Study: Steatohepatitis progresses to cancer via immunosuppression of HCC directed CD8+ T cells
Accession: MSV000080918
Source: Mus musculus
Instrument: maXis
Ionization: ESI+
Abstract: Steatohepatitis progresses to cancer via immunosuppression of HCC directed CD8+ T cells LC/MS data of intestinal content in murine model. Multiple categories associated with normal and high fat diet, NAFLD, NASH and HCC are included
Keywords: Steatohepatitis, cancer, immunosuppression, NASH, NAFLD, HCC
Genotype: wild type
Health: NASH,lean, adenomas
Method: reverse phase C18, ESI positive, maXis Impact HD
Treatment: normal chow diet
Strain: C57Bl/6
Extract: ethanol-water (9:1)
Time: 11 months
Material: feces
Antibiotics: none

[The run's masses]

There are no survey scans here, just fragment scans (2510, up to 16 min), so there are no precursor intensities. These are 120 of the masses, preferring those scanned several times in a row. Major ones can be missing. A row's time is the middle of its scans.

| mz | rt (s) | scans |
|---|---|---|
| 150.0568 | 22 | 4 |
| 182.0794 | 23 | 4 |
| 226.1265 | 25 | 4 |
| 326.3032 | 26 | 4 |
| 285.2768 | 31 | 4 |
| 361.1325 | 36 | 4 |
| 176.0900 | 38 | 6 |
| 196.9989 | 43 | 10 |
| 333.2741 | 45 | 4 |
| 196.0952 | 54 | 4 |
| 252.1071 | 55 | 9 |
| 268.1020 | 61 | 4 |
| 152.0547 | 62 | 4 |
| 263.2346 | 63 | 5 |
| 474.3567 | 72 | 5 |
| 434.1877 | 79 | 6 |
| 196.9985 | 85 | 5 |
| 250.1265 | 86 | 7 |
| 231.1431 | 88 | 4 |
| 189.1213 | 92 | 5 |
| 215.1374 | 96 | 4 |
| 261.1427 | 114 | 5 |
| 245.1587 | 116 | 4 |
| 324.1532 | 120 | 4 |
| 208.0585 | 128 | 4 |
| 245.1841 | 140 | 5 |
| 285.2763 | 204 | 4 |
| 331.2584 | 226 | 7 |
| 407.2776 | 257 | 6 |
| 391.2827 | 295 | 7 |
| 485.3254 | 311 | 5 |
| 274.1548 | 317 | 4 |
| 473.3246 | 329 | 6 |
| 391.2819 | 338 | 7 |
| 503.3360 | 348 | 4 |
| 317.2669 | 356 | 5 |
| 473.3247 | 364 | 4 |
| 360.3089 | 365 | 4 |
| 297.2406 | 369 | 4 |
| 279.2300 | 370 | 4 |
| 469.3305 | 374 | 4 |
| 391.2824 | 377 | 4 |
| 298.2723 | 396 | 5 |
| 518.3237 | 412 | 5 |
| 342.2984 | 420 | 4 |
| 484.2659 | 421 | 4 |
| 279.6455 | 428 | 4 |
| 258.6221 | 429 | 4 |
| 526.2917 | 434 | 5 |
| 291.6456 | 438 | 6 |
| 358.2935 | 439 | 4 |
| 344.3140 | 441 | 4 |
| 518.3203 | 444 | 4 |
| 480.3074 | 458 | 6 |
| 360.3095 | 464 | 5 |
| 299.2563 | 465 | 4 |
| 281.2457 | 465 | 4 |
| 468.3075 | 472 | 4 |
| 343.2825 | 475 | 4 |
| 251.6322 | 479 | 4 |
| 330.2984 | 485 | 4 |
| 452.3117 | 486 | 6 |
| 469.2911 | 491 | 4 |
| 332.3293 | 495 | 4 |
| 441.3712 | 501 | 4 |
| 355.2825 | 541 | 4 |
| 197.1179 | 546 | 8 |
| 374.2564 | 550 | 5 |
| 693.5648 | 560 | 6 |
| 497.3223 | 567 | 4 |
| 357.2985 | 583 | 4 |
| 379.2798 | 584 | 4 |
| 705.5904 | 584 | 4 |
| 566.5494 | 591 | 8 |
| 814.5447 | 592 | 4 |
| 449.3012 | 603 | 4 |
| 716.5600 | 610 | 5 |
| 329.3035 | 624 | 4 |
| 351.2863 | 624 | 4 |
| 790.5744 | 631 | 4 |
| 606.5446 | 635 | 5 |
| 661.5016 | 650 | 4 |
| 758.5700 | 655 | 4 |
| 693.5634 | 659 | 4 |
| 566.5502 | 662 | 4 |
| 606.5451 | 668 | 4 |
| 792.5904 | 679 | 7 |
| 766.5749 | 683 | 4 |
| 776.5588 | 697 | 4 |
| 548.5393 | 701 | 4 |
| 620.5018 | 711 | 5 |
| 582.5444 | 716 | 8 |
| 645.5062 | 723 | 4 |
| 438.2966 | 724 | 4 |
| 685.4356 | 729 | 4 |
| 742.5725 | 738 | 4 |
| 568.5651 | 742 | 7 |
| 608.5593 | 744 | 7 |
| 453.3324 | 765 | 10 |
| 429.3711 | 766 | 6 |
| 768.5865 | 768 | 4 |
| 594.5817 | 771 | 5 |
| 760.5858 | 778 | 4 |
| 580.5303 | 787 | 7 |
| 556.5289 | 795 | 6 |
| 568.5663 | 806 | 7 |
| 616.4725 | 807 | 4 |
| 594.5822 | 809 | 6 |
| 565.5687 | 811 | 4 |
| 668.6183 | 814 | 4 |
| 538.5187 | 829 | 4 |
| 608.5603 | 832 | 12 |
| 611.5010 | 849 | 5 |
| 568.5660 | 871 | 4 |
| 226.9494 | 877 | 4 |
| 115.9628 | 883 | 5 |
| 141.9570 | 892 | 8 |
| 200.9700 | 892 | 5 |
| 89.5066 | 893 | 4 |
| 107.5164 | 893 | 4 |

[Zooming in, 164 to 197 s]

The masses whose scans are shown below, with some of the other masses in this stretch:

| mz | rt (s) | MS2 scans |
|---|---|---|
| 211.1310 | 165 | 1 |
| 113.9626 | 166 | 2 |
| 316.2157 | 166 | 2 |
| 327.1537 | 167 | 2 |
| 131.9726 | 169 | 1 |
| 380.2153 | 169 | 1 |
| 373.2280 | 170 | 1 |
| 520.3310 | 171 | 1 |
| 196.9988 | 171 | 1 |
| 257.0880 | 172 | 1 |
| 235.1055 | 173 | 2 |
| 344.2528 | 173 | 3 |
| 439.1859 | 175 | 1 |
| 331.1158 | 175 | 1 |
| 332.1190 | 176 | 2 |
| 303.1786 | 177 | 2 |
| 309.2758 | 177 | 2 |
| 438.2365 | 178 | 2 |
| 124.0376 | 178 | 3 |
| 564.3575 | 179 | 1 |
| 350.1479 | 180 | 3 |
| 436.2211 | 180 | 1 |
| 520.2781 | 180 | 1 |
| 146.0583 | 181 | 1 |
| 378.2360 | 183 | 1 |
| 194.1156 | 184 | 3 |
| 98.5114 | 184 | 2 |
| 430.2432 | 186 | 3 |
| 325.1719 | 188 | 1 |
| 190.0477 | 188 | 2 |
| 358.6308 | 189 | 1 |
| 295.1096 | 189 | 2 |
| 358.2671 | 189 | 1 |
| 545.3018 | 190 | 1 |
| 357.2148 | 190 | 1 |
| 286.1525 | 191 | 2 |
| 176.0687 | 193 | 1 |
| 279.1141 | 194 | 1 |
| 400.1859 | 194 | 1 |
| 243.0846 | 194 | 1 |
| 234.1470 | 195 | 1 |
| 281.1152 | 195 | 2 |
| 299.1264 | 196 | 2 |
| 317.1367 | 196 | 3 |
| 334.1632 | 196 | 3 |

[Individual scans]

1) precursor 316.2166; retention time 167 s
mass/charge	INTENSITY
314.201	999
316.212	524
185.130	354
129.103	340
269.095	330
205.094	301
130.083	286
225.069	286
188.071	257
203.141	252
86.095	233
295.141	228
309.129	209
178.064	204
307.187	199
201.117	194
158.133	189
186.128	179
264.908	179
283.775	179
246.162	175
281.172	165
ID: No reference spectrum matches. Formula: undetermined. Small ions: 129.103 C6H13N2O+, 86.095 C5H12N+. Possible markers: 86.095 (leucine or isoleucine immonium).

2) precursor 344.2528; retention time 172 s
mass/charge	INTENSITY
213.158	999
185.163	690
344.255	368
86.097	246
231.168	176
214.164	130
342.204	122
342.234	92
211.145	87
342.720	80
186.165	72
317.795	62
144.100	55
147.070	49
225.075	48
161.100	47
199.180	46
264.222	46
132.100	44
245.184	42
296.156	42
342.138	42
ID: [M+H]+ of C17H33N3O4; a weak lead is Ile-Val-Leu, CCC(C)C(N)C(=O)NC(C(=O)NC(CC(C)C)C(=O)O)C(C)C or something close to it. (p = 0.50). Class: Polypeptides.
Assigned peaks: 86.097 C5H12N+; 132.100 C6H14NO2+; 144.100 C7H14NO2+; 185.163 C10H21N2O+ (C7H13NO3 lost); 199.180 C11H23N2O+ (C6H11NO3 lost); 211.145 C16H19+; 213.158 C11H21N2O2+ (C6H13NO2 lost); 231.168 C11H23N2O3+ (C6H11NO lost); 245.184 C12H25N2O3+ (C5H9NO lost); 344.255 C17H34N3O4+ precursor

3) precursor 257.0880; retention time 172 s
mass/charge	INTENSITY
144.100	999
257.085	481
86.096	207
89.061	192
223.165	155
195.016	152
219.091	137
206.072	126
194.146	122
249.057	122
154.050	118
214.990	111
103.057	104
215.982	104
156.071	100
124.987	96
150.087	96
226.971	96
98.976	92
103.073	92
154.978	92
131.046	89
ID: The ion is C12H14N2NaO3+. Another ion of the same compound would help confirm this.

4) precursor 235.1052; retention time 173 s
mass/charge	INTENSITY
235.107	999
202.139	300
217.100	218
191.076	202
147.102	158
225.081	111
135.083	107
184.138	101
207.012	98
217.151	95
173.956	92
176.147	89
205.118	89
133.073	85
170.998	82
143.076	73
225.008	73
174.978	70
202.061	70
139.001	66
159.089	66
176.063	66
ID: The ion is C12H15N2O3+. A better scan would help confirm this.

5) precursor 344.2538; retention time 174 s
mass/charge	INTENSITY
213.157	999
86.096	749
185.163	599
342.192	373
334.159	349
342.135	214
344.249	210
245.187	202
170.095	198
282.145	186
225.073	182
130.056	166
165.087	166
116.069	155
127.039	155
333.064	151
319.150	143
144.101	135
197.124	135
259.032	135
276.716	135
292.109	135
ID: Ion C17H34N3O4+, likely [M+H]+ of C17H33N3O4; structure open. A better scan would help confirm this. (p = 0.75).
Assigned peaks: 86.096 C5H12N+; 116.069 C5H10NO2+; 127.039 C6H7O3+; 144.101 C7H14NO2+; 165.087 C5H13N2O4+ (C12H21N lost); 170.095 C12H12N+; 185.163 C10H21N2O+ (C7H13NO3 lost); 213.157 C11H21N2O2+ (C6H13NO2 lost); 344.249 C17H34N3O4+ precursor
Ranked candidates for C17H33N3O4 [M+H]+: Ile-Val-Ile, CCC(C)C(N)C(=O)NC(C(=O)NC(C(=O)O)C(C)CC)C(C)C, p=15%; Leu-Val-Ile, CCC(C)C(NC(=O)C(NC(=O)C(N)CC(C)C)C(C)C)C(=O)O, p=6%; Leu-Val-Leu, CC(C)CC(N)C(=O)NC(C(=O)NC(CC(C)C)C(=O)O)C(C)C, p=4%; Val-Ile-Ile, CCC(C)C(NC(=O)C(NC(=O)C(N)C(C)C)C(C)CC)C(=O)O, p=4%; Ile-Val-Leu, CCC(C)C(N)C(=O)NC(C(=O)NC(CC(C)C)C(=O)O)C(C)C, p=4%; other, p=67%

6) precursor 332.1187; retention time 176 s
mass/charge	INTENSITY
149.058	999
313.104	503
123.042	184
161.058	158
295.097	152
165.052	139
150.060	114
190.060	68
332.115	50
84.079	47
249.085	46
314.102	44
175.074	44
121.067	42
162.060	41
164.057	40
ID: Ion formula probably C18H19O6+. The selected precursor is its M+1 isotope peak. (p = 0.75)

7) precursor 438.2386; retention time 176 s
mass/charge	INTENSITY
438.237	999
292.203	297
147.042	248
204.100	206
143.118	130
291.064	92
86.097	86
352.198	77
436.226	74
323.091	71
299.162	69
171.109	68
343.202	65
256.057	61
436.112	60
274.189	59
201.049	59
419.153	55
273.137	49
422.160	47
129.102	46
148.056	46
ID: Tentatively Dicoumaroyl Spermidine, O=C(C=Cc1ccc(O)cc1)NCCCCNCCCNC(=O)C=Cc1ccc(O)cc1 (C25H31N3O4, [M+H]+). (p = 0.52).
Assigned peaks: 86.097 C5H12N+; 129.102 C6H13N2O+; 143.118 C7H15N2O+; 147.042 C9H7O2+; 204.100 C12H14NO2+; 256.057 C14H10NO4+ (C11H22N2 lost); 273.137 C19H17N2+ (C6H15NO4 lost); 274.189 C16H24N3O+ (C9H8O3 lost); 292.203 C21H26N+ (C4H6N2O4 lost); 299.162 C19H23O3+ (C6H9N3O lost); 352.198 C21H26N3O2+ (C4H6O2 lost); 438.237 C25H32N3O4+ precursor
Ranked candidates for C25H31N3O4 [M+H]+: Dicoumaroyl Spermidine, O=C(C=Cc1ccc(O)cc1)NCCCCNCCCNC(=O)C=Cc1ccc(O)cc1, p=52%; NCCCNCCCCN(C(=O)C=Cc1ccc(O)cc1)C(=O)C=Cc1ccc(O)cc1, p=4%; other, p=44%

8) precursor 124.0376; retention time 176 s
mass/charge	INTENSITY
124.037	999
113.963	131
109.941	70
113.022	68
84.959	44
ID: The ion is C6H6NO2+. A better scan would help confirm this.

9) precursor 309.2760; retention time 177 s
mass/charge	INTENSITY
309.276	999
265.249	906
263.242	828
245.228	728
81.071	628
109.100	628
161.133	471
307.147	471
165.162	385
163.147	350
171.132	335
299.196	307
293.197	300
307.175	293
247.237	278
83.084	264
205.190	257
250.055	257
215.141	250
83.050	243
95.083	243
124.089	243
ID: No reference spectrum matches. Formula: undetermined. Small ions: 163.147 C12H19+, 83.084 C6H11+.

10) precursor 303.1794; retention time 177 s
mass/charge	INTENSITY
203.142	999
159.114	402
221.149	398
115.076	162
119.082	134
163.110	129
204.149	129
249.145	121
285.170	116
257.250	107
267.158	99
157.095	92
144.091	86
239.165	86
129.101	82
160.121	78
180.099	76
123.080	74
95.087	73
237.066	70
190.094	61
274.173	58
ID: Ion formula probably C15H27O6+. (p = 0.75).
Assigned peaks: 115.076 C6H11O2+ (C9H16O4 lost); 123.080 C8H11O+ (C7H16O5 lost); 163.110 C11H15O+; 203.142 C14H19O+; 249.145 C15H21O3+ (3 H2O lost); 267.158 C15H23O4+ (2 H2O lost); 285.170 C15H25O5+ (H2O lost)

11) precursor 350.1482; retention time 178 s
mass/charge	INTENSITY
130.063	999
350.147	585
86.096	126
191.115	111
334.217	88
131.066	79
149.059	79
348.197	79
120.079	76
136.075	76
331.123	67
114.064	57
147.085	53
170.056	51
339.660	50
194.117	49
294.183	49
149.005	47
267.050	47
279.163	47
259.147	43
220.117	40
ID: Ion formula probably C20H20N3O3+. (p = 0.57).
Assigned peaks: 86.096 C5H12N+; 114.064 C4H8N3O+; 120.079 C8H10N+; 130.063 C9H8N+; 136.075 C8H10NO+; 149.059 C9H9O2+; 170.056 C6H8N3O3+ (C14H12 lost); 191.115 C11H15N2O+ (C9H5NO2 lost); 350.147 C20H20N3O3+ precursor

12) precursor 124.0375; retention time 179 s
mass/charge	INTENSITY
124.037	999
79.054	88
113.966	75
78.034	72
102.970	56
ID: The ion is C6H6NO2+. A better scan would help confirm this.

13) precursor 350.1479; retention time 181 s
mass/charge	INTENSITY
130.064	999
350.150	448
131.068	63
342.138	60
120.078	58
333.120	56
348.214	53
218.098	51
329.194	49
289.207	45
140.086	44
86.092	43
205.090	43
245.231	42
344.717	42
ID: Ion formula probably C20H20N3O3+. (p = 0.59).
Assigned peaks: 120.078 C8H10N+; 130.064 C9H8N+; 333.120 C20H17N2O3+ (NH3 lost); 350.150 C20H20N3O3+ precursor

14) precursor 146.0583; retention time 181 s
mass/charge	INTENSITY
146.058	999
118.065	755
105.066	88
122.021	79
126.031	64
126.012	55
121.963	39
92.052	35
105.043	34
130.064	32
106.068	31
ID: The ion is C9H8NO+. A better scan would help confirm this. (p = 0.98).
Assigned peaks: 118.065 C8H8N+ (CO lost); 146.058 C9H8NO+ precursor

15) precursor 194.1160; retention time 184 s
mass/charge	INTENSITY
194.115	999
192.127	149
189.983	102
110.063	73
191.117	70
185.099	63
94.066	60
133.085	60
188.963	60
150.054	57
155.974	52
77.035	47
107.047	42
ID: Ion formula probably C11H16NO2+. A better scan would help confirm this.

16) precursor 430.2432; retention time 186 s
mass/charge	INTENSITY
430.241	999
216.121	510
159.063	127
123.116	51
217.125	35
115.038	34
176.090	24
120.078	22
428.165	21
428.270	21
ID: Likely COC(=O)CCC(=O)OCCN1C(C)(C)CC(OC(=O)CCC(=O)OC)CC1(C)C (C21H35NO8, [M+H]+). (p = 0.75).
Assigned peaks: 115.038 C5H7O3+; 123.116 C9H15+; 159.063 C7H11O4+; 176.090 C7H14NO4+; 216.121 C10H18NO4+; 430.241 C21H36NO8+ precursor
Ranked candidates for C21H35NO8 [M+H]+: COC(=O)CCC(=O)OCCN1C(C)(C)CC(OC(=O)CCC(=O)OC)CC1(C)C, p=75%; other, p=25%

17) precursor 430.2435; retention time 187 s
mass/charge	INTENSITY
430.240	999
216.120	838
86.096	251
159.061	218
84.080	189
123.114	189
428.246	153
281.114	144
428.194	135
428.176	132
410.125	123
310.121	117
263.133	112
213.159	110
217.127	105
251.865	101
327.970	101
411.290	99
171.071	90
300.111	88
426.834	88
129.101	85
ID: The ion is C21H36NO8+. A better scan would help confirm this.

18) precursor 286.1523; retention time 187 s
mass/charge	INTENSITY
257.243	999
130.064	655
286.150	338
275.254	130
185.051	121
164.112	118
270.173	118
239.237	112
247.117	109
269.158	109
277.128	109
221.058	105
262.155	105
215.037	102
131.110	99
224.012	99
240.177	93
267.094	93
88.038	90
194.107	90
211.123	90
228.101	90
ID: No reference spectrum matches. Formula: undetermined. Small ions: 130.064 C9H8N+, 88.038 C3H6NO2+. Possible markers: 130.064 (indole methylene).

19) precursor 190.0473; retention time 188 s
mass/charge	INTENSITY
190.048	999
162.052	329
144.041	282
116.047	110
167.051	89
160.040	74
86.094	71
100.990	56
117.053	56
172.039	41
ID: Ion formula probably C10H8NO3+. A better scan would help confirm this.

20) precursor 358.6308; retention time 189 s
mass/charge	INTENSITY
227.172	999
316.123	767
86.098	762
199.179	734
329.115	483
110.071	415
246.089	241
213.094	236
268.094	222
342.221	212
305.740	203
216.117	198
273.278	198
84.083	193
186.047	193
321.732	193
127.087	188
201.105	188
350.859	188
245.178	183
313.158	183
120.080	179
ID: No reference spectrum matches. Formula: undetermined. Small ions: 127.087 C6H11N2O+, 120.080 C8H10N+. Possible markers: 120.080 (phenylalanine immonium).

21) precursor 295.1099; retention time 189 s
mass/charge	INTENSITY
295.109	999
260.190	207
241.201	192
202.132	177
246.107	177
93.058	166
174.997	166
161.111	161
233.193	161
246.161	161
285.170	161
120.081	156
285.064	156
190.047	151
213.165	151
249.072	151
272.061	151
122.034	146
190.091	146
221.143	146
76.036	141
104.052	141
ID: The ion is C14H19N2O3S+. A better scan would help confirm this. Some main peaks are unassigned, so the spectrum may be mixed.

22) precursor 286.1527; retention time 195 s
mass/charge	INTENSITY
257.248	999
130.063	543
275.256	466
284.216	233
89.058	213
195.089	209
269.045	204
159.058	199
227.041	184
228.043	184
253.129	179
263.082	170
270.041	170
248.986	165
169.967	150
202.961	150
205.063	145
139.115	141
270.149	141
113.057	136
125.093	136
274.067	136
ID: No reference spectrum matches. Formula: undetermined. Mass differences fit C3H9NO2 to 195.089. Small ions: 89.058 C4H9O2+. Possible markers: 89.058 (polyethylene glycol unit).

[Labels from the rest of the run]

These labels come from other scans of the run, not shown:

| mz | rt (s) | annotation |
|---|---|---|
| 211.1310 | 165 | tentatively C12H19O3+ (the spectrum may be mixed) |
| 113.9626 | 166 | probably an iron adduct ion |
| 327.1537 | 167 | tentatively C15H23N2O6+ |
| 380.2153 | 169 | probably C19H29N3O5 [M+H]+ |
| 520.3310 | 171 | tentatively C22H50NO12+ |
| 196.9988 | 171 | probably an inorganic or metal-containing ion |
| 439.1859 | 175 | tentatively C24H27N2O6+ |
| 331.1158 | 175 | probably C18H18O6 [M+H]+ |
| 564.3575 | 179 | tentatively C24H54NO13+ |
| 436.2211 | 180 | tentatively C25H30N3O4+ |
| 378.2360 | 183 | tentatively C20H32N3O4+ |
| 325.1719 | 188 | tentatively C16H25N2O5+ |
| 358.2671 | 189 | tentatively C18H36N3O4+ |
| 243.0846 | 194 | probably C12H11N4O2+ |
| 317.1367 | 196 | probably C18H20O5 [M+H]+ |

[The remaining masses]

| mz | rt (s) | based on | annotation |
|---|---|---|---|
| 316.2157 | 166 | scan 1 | unlabelled |
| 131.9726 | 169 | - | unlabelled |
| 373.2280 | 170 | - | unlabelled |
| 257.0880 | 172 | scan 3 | probably C12H14N2NaO3+ |
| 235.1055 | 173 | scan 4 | probably C12H15N2O3+ |
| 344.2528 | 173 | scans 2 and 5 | tentatively Ile-Val-Leu or an isomer, C17H33N3O4 [M+H]+ |
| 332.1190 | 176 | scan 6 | perhaps an isotope peak of C18H19O6+ |
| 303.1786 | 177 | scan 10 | tentatively C15H27O6+ |
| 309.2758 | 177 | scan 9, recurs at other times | unlabelled (perhaps background, or a peak's tail) |
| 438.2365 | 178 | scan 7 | tentatively Dicoumaroyl Spermidine, C25H31N3O4 [M+H]+ |
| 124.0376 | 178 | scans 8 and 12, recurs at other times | probably C6H6NO2+ (perhaps background, or a peak's tail) |
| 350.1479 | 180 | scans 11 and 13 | tentatively C20H20N3O3+ |
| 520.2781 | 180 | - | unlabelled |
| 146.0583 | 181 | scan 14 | probably C9H8NO+ |
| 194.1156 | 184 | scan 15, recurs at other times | tentatively C11H16NO2+ (perhaps background, or a peak's tail) |
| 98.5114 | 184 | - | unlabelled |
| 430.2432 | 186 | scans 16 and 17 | likely COC(=O)CCC(=O)OCCN1C(C)(C)CC(OC(=O)CCC(=O)OC)CC1(C)C, C21H35NO8 [M+H]+, usually a lab contaminant |
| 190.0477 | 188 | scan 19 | tentatively C10H8NO3+ |
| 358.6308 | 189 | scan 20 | unlabelled |
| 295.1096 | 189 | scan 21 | probably C14H19N2O3S+ (the spectrum may be mixed) |
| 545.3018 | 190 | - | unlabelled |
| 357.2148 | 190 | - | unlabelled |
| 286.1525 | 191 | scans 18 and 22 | unlabelled |
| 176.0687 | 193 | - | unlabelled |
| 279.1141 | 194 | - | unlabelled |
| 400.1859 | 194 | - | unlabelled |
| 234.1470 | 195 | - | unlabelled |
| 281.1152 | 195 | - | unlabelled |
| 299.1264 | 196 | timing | probably [M+H-H2O]+ of the molecule that gives 317.1367 (C18H20O5) |
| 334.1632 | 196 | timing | probably [M+NH4]+ of the molecule that gives 317.1367 (C18H20O5) |

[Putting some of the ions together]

- At 196 s, 3 masses probably come from one molecule, C18H20O5: 317.1367 [M+H]+, 334.1632 [M+NH4]+ and 299.1264 [M+H-H2O]+.